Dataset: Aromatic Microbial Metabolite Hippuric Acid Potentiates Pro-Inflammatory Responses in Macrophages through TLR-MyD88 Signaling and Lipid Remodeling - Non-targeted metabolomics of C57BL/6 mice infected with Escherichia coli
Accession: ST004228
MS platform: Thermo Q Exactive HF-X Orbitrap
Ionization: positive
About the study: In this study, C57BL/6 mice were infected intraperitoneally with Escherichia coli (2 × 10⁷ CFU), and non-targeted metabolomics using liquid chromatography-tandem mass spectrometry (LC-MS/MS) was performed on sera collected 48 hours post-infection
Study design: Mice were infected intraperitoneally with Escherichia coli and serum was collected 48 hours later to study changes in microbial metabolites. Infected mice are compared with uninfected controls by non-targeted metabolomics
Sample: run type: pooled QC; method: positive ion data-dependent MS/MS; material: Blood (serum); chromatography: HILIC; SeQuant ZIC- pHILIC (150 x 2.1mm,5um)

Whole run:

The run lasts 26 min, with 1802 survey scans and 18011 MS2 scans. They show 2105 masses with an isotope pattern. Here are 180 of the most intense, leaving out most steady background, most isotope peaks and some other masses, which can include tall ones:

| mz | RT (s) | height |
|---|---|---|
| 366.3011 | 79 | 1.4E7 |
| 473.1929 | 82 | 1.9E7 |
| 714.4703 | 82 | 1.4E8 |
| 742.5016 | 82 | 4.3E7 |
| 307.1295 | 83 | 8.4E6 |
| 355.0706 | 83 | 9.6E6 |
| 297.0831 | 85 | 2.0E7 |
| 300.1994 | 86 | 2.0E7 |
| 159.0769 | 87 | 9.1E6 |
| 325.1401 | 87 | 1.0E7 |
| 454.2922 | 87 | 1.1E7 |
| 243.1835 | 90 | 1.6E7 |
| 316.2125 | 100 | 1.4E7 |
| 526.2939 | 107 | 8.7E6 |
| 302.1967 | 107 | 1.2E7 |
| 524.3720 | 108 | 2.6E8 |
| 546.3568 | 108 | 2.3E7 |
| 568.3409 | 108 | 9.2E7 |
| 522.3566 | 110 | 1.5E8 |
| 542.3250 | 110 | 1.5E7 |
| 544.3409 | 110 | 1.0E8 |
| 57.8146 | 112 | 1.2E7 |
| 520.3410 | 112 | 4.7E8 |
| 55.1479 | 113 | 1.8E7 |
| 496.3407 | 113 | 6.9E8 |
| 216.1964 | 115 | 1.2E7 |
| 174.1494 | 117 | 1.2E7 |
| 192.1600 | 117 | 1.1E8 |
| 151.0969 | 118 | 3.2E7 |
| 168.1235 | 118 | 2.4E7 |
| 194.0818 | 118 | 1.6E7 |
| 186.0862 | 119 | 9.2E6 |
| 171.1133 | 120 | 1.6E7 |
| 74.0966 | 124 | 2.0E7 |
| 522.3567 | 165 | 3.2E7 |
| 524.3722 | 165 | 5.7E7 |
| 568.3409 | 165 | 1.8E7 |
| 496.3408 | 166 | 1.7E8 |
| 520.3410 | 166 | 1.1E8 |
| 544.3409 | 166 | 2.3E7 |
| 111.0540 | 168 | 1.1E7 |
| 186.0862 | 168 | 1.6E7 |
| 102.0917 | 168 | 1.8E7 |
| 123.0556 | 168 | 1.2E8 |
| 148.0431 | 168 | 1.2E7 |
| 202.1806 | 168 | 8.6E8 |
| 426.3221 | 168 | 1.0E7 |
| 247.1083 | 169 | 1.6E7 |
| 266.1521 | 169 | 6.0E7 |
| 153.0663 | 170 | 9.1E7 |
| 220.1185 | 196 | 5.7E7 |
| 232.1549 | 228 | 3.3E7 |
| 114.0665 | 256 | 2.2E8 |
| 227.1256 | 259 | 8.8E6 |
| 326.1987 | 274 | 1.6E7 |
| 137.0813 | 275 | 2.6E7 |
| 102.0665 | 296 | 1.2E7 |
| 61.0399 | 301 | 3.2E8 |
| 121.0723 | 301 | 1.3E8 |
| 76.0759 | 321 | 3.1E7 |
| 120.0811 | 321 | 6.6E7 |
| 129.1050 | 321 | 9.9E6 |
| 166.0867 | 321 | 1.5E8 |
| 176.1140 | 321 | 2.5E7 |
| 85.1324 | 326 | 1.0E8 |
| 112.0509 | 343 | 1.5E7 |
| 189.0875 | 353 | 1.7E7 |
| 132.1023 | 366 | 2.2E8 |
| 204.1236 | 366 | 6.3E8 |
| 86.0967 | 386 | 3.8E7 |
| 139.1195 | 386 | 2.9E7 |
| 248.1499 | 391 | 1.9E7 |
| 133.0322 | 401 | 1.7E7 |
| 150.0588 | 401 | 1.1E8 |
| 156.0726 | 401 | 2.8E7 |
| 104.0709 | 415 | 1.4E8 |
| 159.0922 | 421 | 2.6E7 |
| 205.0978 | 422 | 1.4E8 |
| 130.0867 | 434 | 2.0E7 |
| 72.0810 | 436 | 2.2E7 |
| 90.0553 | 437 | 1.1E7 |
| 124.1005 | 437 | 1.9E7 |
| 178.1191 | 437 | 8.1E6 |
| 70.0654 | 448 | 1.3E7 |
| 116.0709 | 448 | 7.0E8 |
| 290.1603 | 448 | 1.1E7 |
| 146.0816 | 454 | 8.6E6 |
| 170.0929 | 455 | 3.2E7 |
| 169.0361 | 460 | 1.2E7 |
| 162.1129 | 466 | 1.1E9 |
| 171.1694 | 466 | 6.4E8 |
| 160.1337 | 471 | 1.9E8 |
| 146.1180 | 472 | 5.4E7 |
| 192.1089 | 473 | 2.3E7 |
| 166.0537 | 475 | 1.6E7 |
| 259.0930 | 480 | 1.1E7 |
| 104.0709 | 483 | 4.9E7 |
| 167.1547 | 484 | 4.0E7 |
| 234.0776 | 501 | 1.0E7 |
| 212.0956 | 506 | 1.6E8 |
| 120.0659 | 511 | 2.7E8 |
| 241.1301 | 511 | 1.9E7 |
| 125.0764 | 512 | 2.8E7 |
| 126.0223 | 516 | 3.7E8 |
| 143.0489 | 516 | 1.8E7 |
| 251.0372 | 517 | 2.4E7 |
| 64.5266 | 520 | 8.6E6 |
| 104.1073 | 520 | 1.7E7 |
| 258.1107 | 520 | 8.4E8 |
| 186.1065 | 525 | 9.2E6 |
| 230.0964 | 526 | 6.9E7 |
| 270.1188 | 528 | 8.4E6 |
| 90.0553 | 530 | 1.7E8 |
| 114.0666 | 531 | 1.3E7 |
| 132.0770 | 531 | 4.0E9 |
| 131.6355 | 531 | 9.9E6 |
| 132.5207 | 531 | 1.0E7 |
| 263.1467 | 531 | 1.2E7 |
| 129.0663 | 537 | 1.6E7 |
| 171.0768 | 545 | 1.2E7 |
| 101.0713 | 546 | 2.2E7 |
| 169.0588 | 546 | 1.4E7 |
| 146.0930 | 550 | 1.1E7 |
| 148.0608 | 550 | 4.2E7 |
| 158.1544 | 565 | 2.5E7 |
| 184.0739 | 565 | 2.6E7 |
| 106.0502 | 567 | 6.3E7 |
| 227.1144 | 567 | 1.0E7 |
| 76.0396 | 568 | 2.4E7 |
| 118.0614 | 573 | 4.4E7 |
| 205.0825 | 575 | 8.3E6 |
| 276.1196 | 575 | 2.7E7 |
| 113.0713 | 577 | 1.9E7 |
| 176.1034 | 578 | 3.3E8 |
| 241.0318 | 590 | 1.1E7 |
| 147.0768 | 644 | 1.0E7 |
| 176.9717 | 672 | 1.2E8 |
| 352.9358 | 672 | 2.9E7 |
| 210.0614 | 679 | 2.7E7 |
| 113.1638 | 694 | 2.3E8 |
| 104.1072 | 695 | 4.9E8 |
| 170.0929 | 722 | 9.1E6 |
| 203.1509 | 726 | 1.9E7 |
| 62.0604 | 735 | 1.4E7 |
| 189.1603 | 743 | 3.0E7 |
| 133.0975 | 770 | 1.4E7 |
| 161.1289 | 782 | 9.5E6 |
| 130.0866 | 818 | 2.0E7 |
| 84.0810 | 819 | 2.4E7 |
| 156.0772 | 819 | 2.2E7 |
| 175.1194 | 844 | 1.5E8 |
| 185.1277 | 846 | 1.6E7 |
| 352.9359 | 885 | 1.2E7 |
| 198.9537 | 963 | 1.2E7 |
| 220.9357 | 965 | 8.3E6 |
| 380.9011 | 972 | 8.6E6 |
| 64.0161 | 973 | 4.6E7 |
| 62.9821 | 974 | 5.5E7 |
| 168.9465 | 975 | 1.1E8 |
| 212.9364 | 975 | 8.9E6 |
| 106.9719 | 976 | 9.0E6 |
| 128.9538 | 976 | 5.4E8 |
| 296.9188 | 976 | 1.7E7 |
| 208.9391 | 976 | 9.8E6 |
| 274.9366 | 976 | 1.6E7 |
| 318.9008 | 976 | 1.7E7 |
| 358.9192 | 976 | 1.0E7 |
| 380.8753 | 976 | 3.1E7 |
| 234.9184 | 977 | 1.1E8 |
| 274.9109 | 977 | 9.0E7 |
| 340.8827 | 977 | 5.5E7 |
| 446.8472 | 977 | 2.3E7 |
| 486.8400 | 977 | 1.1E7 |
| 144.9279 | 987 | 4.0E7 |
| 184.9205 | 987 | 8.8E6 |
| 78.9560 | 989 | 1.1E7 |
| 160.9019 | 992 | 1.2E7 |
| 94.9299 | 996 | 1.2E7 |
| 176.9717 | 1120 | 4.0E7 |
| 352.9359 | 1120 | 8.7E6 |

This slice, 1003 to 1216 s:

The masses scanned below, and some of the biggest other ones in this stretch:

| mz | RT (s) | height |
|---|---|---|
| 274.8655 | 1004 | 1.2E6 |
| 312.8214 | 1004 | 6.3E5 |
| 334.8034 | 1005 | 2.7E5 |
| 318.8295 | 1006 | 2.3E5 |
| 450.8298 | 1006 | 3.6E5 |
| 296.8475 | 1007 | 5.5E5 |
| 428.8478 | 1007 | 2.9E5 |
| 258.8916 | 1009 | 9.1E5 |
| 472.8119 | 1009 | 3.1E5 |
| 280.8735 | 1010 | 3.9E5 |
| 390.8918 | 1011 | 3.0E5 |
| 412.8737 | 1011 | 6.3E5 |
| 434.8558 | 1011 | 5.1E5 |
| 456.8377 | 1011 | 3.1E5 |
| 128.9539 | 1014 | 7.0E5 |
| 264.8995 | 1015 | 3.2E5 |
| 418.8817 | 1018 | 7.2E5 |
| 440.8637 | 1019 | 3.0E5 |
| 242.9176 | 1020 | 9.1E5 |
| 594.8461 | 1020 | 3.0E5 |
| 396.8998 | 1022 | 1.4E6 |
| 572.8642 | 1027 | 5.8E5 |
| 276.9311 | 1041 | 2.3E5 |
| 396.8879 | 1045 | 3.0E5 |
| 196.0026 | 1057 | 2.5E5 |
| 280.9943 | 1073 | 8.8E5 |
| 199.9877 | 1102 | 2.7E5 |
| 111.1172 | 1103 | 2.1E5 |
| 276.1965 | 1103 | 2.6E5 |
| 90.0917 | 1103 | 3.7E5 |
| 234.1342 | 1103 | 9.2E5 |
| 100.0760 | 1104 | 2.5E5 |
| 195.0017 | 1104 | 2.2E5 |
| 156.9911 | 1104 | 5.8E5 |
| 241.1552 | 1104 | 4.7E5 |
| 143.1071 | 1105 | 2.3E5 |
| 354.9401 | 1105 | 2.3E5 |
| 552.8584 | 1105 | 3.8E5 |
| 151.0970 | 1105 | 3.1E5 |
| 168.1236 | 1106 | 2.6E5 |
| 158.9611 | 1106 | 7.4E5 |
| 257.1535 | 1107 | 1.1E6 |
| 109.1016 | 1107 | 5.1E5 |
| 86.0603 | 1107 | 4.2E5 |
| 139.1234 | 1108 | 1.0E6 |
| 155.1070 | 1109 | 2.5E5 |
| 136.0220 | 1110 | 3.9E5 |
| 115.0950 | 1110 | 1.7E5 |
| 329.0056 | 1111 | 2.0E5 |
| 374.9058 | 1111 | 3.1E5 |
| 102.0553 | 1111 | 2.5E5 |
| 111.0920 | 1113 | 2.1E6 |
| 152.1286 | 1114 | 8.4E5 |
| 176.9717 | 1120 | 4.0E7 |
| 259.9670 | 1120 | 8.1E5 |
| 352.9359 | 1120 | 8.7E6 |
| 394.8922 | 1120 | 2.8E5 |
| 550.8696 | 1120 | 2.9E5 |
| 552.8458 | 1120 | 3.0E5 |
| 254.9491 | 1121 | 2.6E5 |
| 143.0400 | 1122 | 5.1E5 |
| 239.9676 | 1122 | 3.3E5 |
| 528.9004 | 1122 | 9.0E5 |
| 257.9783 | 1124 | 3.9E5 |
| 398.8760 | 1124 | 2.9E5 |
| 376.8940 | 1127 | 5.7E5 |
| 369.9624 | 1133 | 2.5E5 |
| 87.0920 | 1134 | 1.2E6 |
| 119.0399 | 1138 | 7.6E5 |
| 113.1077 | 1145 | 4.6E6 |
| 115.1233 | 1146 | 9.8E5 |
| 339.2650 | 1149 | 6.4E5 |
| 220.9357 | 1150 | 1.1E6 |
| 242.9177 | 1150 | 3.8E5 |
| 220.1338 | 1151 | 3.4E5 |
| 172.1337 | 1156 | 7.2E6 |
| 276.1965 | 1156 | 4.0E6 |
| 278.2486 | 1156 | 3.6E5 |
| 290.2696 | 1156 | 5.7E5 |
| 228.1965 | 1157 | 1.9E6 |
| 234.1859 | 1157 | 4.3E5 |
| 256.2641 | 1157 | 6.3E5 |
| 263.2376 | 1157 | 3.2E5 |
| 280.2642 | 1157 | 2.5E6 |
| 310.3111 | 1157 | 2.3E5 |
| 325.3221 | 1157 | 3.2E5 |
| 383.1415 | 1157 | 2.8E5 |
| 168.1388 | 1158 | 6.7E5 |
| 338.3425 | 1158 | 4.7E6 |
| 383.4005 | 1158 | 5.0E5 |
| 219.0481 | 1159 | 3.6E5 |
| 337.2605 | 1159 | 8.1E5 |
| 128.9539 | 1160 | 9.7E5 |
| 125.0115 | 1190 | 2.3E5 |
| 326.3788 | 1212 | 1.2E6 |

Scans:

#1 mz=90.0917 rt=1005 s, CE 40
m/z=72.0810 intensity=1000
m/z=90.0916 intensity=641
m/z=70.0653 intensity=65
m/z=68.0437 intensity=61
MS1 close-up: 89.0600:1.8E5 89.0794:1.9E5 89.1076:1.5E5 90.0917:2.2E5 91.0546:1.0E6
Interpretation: Ion formula C4H12NO+; adduct and structure open. May be an in-source fragment.
Annotated peaks:
72.0810 = C4H10N+ (H2O lost)
90.0916 = precursor

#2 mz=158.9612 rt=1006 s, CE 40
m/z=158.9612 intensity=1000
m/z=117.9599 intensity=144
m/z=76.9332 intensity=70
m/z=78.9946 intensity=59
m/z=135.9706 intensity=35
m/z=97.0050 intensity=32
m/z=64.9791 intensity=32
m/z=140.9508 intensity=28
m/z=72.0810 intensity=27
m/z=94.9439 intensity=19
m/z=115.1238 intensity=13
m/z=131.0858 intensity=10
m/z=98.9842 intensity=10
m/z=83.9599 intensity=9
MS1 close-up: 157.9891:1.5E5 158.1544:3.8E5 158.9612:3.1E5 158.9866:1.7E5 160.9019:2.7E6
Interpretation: Ion formula CH5O5P2+; adduct and structure open. This ion alone may not settle the call.

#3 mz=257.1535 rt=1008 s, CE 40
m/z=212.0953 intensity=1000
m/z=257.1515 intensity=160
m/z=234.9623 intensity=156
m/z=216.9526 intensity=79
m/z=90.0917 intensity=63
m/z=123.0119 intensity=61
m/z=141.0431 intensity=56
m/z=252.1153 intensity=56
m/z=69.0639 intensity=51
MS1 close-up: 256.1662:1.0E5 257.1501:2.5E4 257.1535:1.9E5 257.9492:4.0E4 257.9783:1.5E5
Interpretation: Neutral losses: C2H7N to 212.0953. Fragments with one fitting formula: 90.0917 C4H12NO+.

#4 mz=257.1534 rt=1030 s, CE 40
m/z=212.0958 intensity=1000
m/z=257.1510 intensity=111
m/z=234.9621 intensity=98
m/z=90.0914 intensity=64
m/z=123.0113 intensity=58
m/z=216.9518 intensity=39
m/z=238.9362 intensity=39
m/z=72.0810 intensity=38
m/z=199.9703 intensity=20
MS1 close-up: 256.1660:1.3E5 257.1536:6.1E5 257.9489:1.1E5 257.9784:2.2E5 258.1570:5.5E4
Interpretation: Neutral losses: C2H7N to 212.0958. Fragments with one fitting formula: 90.0914 C4H12NO+.

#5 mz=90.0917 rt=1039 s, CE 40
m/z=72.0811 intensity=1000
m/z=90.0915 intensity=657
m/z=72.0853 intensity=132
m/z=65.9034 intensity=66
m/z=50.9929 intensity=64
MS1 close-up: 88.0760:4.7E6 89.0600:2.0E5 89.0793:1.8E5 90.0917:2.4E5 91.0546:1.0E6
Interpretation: Ion C4H12NO+, likely [M+H]+ of C4H11NO; structure open.
Structure candidates for C4H11NO [M+H]+, most likely first:
Dimethylethanolamine, CN(C)CCO, p=21%
2-(ethylamino)ethanol, CCNCCO, p=4%
N-methylpropan-1-amine oxide, CCC[NH+](C)[O-], p=3%
not listed, p=72%
Annotated peaks:
72.0811 = C4H10N+ (H2O lost)
90.0915 = precursor

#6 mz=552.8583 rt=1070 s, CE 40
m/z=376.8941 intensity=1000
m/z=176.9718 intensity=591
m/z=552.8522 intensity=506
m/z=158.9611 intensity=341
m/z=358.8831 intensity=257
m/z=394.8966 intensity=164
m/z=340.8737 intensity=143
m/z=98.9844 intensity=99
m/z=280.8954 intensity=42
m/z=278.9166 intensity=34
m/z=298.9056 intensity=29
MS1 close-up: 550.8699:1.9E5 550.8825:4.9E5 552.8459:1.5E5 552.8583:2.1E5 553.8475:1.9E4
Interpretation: Likely inorganic or metal-containing ion.

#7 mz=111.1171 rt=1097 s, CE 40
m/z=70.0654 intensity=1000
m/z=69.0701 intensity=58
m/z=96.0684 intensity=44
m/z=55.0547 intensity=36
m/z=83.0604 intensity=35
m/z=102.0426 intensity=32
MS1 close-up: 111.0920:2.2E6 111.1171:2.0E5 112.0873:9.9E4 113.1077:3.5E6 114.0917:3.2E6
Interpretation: Fragments with one fitting formula: 69.0701 C5H9+. The spectrum may be mixed.

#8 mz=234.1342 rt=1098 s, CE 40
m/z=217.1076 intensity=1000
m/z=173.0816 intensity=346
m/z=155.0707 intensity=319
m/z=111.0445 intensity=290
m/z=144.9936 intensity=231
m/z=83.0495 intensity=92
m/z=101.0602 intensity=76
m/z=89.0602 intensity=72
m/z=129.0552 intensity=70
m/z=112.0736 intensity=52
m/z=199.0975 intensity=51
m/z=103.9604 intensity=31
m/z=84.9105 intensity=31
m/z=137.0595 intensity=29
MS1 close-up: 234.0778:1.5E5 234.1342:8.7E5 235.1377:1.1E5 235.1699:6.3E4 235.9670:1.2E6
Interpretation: Ion formula C10H20NO5+; adduct and structure open.
Annotated peaks:
83.0495 = C5H7O+
89.0602 = C4H9O2+
101.0602 = C5H9O2+
111.0445 = C6H7O2+
129.0552 = C6H9O3+
155.0707 = C8H11O3+
173.0816 = C8H13O4+ (C2H7NO lost)
199.0975 = C10H15O4+ (H2O + NH3 lost)
217.1076 = C10H17O5+ (NH3 lost)

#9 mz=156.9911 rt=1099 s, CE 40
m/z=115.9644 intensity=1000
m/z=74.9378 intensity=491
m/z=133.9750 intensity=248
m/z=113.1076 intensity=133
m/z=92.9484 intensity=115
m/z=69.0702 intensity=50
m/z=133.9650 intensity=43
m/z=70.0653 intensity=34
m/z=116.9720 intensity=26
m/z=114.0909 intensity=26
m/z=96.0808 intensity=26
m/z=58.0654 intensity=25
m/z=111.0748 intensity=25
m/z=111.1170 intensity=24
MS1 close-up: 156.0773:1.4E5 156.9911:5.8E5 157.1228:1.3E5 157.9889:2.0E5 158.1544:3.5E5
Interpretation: Likely inorganic or metal-containing ion.

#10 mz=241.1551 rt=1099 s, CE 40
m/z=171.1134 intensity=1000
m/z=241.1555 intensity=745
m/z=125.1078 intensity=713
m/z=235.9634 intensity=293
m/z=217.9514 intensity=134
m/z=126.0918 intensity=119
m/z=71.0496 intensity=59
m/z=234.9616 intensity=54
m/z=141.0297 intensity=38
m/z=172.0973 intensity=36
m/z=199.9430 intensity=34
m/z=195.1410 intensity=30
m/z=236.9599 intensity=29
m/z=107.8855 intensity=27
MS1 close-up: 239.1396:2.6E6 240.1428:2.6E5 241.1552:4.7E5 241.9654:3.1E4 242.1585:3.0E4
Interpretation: Ion formula probably C12H21N2O3+.
Annotated peaks:
71.0496 = C4H7O+
125.1078 = C7H13N2+
126.0918 = C7H12NO+
171.1134 = C8H15N2O2+ (C4H6O lost)
241.1555 = precursor

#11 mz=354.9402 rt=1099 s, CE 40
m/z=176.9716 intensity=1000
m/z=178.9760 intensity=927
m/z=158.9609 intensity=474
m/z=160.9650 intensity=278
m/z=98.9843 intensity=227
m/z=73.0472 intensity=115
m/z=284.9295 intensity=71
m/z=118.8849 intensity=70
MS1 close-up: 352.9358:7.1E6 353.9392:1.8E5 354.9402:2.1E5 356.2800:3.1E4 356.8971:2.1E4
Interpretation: Likely inorganic or metal-containing ion.

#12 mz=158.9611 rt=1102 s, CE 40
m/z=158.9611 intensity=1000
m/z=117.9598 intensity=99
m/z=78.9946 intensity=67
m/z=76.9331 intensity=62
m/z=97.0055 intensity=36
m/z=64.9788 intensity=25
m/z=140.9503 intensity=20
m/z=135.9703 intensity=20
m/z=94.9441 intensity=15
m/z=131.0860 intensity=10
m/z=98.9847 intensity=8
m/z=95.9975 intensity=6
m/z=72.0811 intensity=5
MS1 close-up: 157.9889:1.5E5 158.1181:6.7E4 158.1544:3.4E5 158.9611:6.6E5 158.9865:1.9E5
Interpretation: Ion formula CH5O5P2+; adduct and structure open. This ion alone may not settle the call.

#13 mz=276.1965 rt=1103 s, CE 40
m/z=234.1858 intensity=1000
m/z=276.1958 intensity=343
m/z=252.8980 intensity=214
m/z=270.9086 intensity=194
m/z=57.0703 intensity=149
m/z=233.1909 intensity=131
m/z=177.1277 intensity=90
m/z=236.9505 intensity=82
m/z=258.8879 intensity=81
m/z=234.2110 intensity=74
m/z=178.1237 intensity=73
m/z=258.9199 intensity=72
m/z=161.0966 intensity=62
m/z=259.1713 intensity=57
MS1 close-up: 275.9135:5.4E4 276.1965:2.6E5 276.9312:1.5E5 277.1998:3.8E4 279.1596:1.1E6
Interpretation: Ion formula probably C17H26NO2+. This spectrum alone may not be enough to confirm it.
Structure candidates for C17H25NO2 [M+H]+, most likely first:
2,6-ditert-butyl-4-(2-isocyanatoethyl)phenol, CC(C)(C)c1cc(CCN=C=O)cc(C(C)(C)C)c1O, p=9%
3-(3,5-ditert-butyl-4-hydroxyphenyl)prop-2-enamide, CC(C)(C)c1cc(C=CC(N)=O)cc(C(C)(C)C)c1O, p=5%
not listed, p=86%
Annotated peaks:
57.0703 = C4H9+
161.0966 = C11H13O+
177.1277 = C12H17O+ (C5H9NO lost)
178.1237 = C11H16NO+ (C6H10O lost)
233.1909 = C16H25O+ (HNCO lost)
234.1858 = C15H24NO+ (C2H2O lost)
276.1958 = precursor

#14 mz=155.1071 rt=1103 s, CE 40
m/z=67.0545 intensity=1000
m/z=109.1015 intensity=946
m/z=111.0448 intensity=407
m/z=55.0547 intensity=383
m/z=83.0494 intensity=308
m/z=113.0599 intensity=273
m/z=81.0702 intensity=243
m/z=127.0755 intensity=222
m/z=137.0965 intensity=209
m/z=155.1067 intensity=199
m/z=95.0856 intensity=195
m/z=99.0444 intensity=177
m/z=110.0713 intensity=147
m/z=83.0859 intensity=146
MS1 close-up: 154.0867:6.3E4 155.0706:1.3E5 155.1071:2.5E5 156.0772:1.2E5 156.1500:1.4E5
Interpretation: Ion C9H15O2+, likely [M+H]+ of C9H14O2; structure open.
Structure candidates for C9H14O2 [M+H]+, most likely first:
5-pentyl-3H-furan-2-one, CCCCCC1=CCC(=O)O1, p=24%
4-butyl-3-methyl-2H-furan-5-one, CCCCC1=C(C)COC1=O, p=4%
4-pentyl-2H-furan-5-one, CCCCCC1=CCOC1=O, p=4%
not listed, p=68%
Annotated peaks:
55.0547 = C4H7+
67.0545 = C5H7+ (C4H8O2 lost)
81.0702 = C6H9+ (C3H6O2 lost)
83.0494 = C5H7O+ (C4H8O lost)
83.0859 = C6H11+ (C3H4O2 lost)
95.0856 = C7H11+ (C2H4O2 lost)
99.0444 = C5H7O2+ (C4H8 lost)
109.1015 = C8H13+ (CH2O2 lost)
111.0448 = C6H7O2+ (C3H8 lost)
113.0599 = C6H9O2+ (C3H6 lost)
127.0755 = C7H11O2+ (C2H4 lost)
137.0965 = C9H13O+ (H2O lost)
155.1067 = precursor

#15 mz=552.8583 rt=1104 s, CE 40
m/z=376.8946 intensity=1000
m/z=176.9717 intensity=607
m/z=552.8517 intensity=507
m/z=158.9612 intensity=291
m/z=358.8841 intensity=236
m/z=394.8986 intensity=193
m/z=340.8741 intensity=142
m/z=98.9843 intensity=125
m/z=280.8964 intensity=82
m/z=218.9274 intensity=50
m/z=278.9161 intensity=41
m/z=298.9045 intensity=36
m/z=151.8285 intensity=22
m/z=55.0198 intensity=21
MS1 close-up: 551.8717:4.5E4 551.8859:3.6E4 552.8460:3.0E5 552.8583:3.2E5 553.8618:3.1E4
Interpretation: Likely inorganic or metal-containing ion. The spectrum may be mixed.

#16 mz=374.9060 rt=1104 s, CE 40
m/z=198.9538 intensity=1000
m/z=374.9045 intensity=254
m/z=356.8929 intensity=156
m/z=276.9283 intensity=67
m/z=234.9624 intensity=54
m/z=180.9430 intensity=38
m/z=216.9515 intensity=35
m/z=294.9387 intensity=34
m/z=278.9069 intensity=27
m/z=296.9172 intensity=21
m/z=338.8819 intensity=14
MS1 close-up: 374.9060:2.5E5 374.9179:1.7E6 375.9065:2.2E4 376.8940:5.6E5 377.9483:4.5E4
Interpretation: Likely inorganic or metal-containing ion. The spectrum may be mixed.

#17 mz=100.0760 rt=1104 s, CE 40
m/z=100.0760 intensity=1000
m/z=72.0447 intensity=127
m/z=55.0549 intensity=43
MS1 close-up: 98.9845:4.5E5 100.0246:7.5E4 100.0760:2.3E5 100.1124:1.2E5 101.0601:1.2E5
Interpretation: Ion C5H10NO+, likely [M+H]+ of C5H9NO; structure open. This scan alone may not settle the call. The spectrum may be mixed.
Structure candidates for C5H9NO [M+H]+, most likely first:
Butyl isocyanate, CCCCN=C=O, p=34%
not listed, p=66%
Annotated peaks:
55.0549 = C4H7+ (CH3NO lost)
72.0447 = C3H6NO+ (C2H4 lost)
100.0760 = precursor

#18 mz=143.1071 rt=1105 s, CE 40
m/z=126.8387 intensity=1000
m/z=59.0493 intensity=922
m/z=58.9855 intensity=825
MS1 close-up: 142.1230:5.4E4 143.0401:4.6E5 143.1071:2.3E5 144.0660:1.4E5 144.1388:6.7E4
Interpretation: Ion formula probably C8H15O2+. The spectrum may be mixed.

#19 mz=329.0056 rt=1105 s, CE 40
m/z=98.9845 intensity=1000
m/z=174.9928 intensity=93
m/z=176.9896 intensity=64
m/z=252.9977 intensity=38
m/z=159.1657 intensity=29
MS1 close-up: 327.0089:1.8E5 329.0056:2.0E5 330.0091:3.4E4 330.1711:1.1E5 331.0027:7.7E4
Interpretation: Ion formula probably C9H19Cl3O4P+. The selected precursor is its M+2 isotope peak.

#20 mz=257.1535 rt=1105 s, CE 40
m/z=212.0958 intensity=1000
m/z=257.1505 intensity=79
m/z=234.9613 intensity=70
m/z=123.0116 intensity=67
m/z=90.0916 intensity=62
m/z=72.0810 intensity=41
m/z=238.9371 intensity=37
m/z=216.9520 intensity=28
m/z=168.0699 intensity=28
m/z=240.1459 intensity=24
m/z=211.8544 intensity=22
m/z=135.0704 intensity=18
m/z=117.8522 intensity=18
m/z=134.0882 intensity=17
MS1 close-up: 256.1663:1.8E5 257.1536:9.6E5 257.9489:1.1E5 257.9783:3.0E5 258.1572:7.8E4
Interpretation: Neutral losses: C2H7N to 212.0958. Fragments with one fitting formula: 90.0916 C4H12NO+.

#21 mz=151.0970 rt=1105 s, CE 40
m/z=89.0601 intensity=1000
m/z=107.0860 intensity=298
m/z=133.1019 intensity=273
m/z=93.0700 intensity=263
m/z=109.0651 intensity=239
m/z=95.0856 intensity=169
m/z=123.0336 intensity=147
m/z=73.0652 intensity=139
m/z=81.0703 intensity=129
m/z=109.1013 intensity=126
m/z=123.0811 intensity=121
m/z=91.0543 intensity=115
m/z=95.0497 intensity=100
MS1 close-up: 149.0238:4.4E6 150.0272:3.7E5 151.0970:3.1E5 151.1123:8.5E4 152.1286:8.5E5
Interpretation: Tentatively Triethylene glycol, OCCOCCOCCO or a related isomer (C6H14O4, [M+H]+).

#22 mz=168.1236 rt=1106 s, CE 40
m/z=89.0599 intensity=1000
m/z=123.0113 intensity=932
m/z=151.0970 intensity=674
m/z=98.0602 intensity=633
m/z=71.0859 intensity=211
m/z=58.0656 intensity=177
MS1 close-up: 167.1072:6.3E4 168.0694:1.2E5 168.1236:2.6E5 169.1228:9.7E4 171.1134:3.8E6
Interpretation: Ion formula C6H18NO4+; adduct and structure open.
Annotated peaks:
71.0859 = C5H11+
89.0599 = C4H9O2+
151.0970 = C6H15O4+ (NH3 lost)

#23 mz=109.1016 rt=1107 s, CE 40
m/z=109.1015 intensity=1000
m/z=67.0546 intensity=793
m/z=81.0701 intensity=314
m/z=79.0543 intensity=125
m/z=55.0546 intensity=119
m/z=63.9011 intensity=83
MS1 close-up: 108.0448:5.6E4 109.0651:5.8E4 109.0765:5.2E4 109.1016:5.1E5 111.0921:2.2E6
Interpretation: Ion formula C8H13+; adduct and structure open.
Annotated peaks:
55.0546 = C4H7+ (C4H6 lost)
67.0546 = C5H7+ (C3H6 lost)
79.0543 = C6H7+ (C2H6 lost)
81.0701 = C6H9+ (C2H4 lost)
109.1015 = precursor

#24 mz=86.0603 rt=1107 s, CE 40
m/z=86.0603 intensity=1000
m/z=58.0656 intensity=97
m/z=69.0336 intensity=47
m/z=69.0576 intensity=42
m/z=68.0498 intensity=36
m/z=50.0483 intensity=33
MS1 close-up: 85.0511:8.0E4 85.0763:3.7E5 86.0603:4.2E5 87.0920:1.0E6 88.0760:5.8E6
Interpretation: Ion C4H8NO+, likely [M+H]+ of C4H7NO; structure open.
Structure candidates for C4H7NO [M+H]+, most likely first:
Methacrylamide, C=C(C)C(N)=O, p=16%
3-aminobut-3-en-2-one, C=C(N)C(C)=O, p=10%
2H-oxet-3-ylmethanamine, NCC1=COC1, p=6%
2-aminobut-3-enal, C=CC(N)C=O, p=4%
2-(aminomethyl)prop-2-enal, C=C(C=O)CN, p=4%
not listed, p=60%
Annotated peaks:
58.0656 = C3H8N+ (CO lost)
68.0498 = C4H6N+ (H2O lost)
69.0336 = C4H5O+ (NH3 lost)
86.0603 = precursor

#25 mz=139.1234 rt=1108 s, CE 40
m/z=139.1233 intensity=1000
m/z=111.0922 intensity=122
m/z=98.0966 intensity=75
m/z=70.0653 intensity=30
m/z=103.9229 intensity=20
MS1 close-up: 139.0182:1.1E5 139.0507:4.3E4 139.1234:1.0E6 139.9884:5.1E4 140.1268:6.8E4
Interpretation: Ion formula C8H15N2+; adduct and structure open.
Annotated peaks:
70.0653 = C4H8N+ (C4H7N lost)
98.0966 = C6H12N+ (C2H3N lost)
111.0922 = C6H11N2+ (C2H4 lost)
139.1233 = precursor

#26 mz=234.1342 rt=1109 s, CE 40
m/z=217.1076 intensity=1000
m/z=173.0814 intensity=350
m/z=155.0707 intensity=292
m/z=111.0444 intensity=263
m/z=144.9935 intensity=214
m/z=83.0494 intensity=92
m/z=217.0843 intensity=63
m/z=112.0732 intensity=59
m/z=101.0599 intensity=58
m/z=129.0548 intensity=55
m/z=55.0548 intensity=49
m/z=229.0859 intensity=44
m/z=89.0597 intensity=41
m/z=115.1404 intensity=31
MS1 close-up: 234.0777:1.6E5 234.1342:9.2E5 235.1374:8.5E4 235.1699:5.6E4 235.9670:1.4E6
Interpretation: Ion formula C10H20NO5+; adduct and structure open.
Annotated peaks:
55.0548 = C4H7+
83.0494 = C5H7O+
89.0597 = C4H9O2+
101.0599 = C5H9O2+
111.0444 = C6H7O2+
129.0548 = C6H9O3+
155.0707 = C8H11O3+
173.0814 = C8H13O4+ (C2H7NO lost)
217.1076 = C10H17O5+ (NH3 lost)

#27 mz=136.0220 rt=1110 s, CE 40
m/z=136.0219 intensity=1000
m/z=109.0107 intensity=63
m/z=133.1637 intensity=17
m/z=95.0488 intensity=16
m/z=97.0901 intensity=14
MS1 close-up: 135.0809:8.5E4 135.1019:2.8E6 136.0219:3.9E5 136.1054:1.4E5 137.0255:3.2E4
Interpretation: Ion formula C7H6NS+; adduct and structure open.
Annotated peaks:
109.0107 = C6H5S+ (HCN lost)
136.0219 = precursor

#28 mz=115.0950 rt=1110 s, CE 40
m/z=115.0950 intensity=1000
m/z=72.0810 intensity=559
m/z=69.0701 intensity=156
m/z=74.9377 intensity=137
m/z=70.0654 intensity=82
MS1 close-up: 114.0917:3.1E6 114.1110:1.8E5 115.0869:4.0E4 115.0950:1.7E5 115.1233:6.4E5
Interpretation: Ion C6H12NO+, likely [M+H]+ of C6H11NO; structure open. The selected precursor is its M+1 isotope peak. The spectrum may be mixed.

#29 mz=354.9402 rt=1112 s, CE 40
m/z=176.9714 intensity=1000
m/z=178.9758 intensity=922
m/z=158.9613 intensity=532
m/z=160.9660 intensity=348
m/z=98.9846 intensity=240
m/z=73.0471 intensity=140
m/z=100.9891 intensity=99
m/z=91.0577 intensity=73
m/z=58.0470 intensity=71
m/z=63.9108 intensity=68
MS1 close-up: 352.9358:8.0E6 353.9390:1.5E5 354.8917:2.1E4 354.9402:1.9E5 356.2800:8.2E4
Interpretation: Likely inorganic or metal-containing ion.

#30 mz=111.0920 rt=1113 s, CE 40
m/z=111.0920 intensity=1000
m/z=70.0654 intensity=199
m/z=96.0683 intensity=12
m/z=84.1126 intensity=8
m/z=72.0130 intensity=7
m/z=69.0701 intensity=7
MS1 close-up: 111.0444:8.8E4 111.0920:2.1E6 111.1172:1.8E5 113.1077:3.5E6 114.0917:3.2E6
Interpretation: Ion formula C6H11N2+; adduct and structure open.
Annotated peaks:
70.0654 = C4H8N+ (C2H3N lost)
111.0920 = precursor

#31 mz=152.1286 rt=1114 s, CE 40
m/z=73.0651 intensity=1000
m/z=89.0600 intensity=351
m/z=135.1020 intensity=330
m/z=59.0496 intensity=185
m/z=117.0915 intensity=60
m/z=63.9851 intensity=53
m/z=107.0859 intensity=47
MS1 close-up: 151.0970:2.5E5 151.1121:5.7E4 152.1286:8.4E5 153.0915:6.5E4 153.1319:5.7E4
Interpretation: Ion C6H18NO3+, likely [M+NH4]+ of C6H14O3; structure open.
Structure candidates for C6H14O3 [M+NH4]+, most likely first:
2-(2-Ethoxyethoxy)ethanol, CCOCCOCCO, p=60%
not listed, p=40%
Annotated peaks:
59.0496 = C3H7O+
73.0651 = C4H9O+
89.0600 = C4H9O2+
117.0915 = C6H13O2+ (H2O + NH3 lost)
135.1020 = C6H15O3+ (NH3 lost)

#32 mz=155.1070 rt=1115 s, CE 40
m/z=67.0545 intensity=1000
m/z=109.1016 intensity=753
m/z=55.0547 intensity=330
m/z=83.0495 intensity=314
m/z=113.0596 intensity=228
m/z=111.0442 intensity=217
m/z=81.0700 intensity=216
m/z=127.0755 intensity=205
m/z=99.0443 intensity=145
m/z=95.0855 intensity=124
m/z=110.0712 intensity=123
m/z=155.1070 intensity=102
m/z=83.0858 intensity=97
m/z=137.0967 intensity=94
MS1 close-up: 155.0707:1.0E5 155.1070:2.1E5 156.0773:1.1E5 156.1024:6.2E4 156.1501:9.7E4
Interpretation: Ion formula C9H15O2+; adduct and structure open.
Annotated peaks:
55.0547 = C4H7+
67.0545 = C5H7+ (C4H8O2 lost)
81.0700 = C6H9+ (C3H6O2 lost)
83.0495 = C5H7O+ (C4H8O lost)
83.0858 = C6H11+ (C3H4O2 lost)
95.0855 = C7H11+ (C2H4O2 lost)
99.0443 = C5H7O2+ (C4H8 lost)
109.1016 = C8H13+ (CH2O2 lost)
111.0442 = C6H7O2+ (C3H8 lost)
113.0596 = C6H9O2+ (C3H6 lost)
127.0755 = C7H11O2+ (C2H4 lost)
137.0967 = C9H13O+ (H2O lost)
155.1070 = precursor

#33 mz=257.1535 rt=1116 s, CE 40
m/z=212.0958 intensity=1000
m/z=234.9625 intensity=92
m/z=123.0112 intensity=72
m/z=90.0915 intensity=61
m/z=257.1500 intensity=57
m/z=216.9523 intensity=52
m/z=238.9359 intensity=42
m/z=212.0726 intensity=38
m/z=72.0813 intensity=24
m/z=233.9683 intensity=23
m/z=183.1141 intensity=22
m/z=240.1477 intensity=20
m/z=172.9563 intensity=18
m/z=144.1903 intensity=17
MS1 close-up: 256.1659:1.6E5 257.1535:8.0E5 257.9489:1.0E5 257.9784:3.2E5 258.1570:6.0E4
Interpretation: Neutral losses: C2H7N to 212.0958. Fragments with one fitting formula: 90.0915 C4H12NO+.

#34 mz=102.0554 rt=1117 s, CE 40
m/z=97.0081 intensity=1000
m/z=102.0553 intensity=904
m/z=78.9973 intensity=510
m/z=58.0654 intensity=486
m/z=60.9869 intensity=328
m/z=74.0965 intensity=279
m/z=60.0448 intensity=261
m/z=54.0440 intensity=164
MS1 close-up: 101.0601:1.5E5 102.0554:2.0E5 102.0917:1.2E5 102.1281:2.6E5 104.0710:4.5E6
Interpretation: Ion C4H8NO2+, likely [M+H]+ of C4H7NO2; structure open. The spectrum may be mixed.

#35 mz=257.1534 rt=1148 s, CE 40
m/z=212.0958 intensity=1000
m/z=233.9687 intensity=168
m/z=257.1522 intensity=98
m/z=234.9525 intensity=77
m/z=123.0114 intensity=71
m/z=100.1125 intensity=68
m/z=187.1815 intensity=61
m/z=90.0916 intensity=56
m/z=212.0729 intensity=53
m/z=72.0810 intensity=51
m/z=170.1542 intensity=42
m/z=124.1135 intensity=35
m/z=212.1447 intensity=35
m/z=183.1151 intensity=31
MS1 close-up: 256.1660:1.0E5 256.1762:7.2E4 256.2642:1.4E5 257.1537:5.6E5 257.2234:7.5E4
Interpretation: Neutral losses: C2H7N to 212.0958. Fragments with one fitting formula: 100.1125 C6H14N+, 90.0916 C4H12NO+, 72.0810 C4H10N+.

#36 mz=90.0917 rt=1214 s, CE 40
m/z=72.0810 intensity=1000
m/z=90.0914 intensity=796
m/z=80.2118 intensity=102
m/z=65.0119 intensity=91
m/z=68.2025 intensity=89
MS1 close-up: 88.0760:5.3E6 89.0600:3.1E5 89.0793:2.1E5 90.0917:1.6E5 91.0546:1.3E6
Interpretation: [M+H]+ of C4H11NO, probably Dimethylethanolamine, CN(C)CCO. This scan alone may not settle the call.
Structure candidates for C4H11NO [M+H]+, most likely first:
Dimethylethanolamine, CN(C)CCO, p=76%
not listed, p=24%
Annotated peaks:
72.0810 = C4H10N+ (H2O lost)
90.0914 = precursor

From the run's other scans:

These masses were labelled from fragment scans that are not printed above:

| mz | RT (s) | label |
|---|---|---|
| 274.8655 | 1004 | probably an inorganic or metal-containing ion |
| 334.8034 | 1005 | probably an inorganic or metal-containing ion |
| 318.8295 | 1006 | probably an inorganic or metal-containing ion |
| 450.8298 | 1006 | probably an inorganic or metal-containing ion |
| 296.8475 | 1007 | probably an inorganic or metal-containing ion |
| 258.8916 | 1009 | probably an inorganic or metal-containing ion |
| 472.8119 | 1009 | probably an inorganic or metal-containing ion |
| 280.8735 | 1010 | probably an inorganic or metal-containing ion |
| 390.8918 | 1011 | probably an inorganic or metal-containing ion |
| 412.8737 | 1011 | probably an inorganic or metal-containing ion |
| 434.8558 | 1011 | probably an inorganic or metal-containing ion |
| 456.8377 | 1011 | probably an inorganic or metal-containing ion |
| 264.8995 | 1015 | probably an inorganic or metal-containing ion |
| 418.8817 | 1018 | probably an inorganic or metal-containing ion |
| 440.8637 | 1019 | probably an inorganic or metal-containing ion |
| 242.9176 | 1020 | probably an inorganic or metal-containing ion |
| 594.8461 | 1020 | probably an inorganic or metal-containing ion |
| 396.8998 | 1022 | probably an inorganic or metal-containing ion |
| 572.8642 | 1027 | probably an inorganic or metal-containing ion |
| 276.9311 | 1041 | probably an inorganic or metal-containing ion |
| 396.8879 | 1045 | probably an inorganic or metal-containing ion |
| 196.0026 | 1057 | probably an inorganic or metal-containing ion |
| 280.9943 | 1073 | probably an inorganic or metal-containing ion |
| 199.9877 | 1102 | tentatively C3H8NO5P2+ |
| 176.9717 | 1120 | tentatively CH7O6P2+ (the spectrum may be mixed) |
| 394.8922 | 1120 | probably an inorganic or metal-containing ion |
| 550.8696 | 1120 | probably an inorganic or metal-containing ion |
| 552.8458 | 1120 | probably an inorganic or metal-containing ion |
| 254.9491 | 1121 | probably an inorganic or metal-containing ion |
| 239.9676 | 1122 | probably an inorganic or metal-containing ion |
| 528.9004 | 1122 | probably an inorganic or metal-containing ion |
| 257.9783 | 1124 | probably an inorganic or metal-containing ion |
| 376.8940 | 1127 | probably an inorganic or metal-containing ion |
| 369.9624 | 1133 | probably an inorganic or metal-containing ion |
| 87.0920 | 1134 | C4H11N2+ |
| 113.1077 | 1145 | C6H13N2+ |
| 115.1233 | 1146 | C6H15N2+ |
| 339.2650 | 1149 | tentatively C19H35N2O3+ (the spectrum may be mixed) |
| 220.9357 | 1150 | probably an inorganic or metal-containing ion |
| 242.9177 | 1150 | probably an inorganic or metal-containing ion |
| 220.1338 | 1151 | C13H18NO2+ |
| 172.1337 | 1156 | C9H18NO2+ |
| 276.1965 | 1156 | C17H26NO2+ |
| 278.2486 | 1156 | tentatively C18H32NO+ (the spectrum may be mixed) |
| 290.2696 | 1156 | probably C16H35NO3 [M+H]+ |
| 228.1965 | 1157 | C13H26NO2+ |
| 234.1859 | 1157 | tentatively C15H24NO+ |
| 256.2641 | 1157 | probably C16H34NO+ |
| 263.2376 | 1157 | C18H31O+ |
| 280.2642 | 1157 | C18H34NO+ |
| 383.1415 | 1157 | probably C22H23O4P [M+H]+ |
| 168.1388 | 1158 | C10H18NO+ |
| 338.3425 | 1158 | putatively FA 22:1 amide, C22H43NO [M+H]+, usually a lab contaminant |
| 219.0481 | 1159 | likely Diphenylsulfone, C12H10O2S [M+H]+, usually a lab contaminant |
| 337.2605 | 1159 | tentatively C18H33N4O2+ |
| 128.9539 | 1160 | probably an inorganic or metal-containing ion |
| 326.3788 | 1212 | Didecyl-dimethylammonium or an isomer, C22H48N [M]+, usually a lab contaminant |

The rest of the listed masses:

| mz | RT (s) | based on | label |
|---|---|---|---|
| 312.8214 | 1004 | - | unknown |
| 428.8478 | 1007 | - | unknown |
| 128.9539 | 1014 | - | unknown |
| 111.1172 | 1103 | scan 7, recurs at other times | unknown (perhaps background, or a peak's tail) |
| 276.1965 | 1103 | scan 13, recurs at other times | tentatively C17H26NO2+ (perhaps background, or a peak's tail) |
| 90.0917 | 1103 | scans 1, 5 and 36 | likely Dimethylethanolamine, C4H11NO [M+H]+ |
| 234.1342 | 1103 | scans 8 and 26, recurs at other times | C10H20NO5+ (perhaps background, or a peak's tail) |
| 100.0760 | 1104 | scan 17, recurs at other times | probably C5H9NO [M+H]+ (the spectrum may be mixed) (perhaps background, or a peak's tail) |
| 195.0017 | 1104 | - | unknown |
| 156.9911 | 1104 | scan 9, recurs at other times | probably an inorganic or metal-containing ion (perhaps background, or a peak's tail) |
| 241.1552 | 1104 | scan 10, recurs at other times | tentatively C12H21N2O3+ (perhaps background, or a peak's tail) |
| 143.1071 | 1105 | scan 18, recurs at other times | tentatively C8H15O2+ (the spectrum may be mixed) (perhaps background, or a peak's tail) |
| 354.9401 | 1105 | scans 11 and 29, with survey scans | probably an isotope peak of 352.9359 |
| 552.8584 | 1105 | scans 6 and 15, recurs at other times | probably an inorganic or metal-containing ion (perhaps background, or a peak's tail) |
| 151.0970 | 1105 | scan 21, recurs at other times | tentatively Triethylene glycol or an isomer, C6H14O4 [M+H]+, usually a lab contaminant (perhaps background, or a peak's tail) |
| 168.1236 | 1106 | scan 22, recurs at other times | C6H18NO4+ (perhaps background, or a peak's tail) |
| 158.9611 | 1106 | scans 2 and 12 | probably CH5O5P2+ |
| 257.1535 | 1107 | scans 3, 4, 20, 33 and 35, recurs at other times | unknown (perhaps background, or a peak's tail) |
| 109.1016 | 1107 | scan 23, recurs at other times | C8H13+ (perhaps background, or a peak's tail) |
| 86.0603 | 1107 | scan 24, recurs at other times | probably C4H7NO [M+H]+ (perhaps background, or a peak's tail) |
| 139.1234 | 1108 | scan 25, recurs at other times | C8H15N2+ (perhaps background, or a peak's tail) |
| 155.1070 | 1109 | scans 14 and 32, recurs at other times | probably C9H14O2 [M+H]+ (perhaps background, or a peak's tail) |
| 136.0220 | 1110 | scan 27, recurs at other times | C7H6NS+ (perhaps background, or a peak's tail) |
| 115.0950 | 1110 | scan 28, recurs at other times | perhaps an isotope peak of C6H12NO+ (perhaps background, or a peak's tail) |
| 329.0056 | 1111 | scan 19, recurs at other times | perhaps an isotope peak of C9H19Cl3O4P+ (perhaps background, or a peak's tail) |
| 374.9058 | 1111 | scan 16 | probably an inorganic or metal-containing ion |
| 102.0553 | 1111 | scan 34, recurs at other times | probably C4H7NO2 [M+H]+ (the spectrum may be mixed) (perhaps background, or a peak's tail) |
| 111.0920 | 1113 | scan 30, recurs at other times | C6H11N2+ (perhaps background, or a peak's tail) |
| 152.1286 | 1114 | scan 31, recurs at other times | probably C6H14O3 [M+NH4]+ (perhaps background, or a peak's tail) |
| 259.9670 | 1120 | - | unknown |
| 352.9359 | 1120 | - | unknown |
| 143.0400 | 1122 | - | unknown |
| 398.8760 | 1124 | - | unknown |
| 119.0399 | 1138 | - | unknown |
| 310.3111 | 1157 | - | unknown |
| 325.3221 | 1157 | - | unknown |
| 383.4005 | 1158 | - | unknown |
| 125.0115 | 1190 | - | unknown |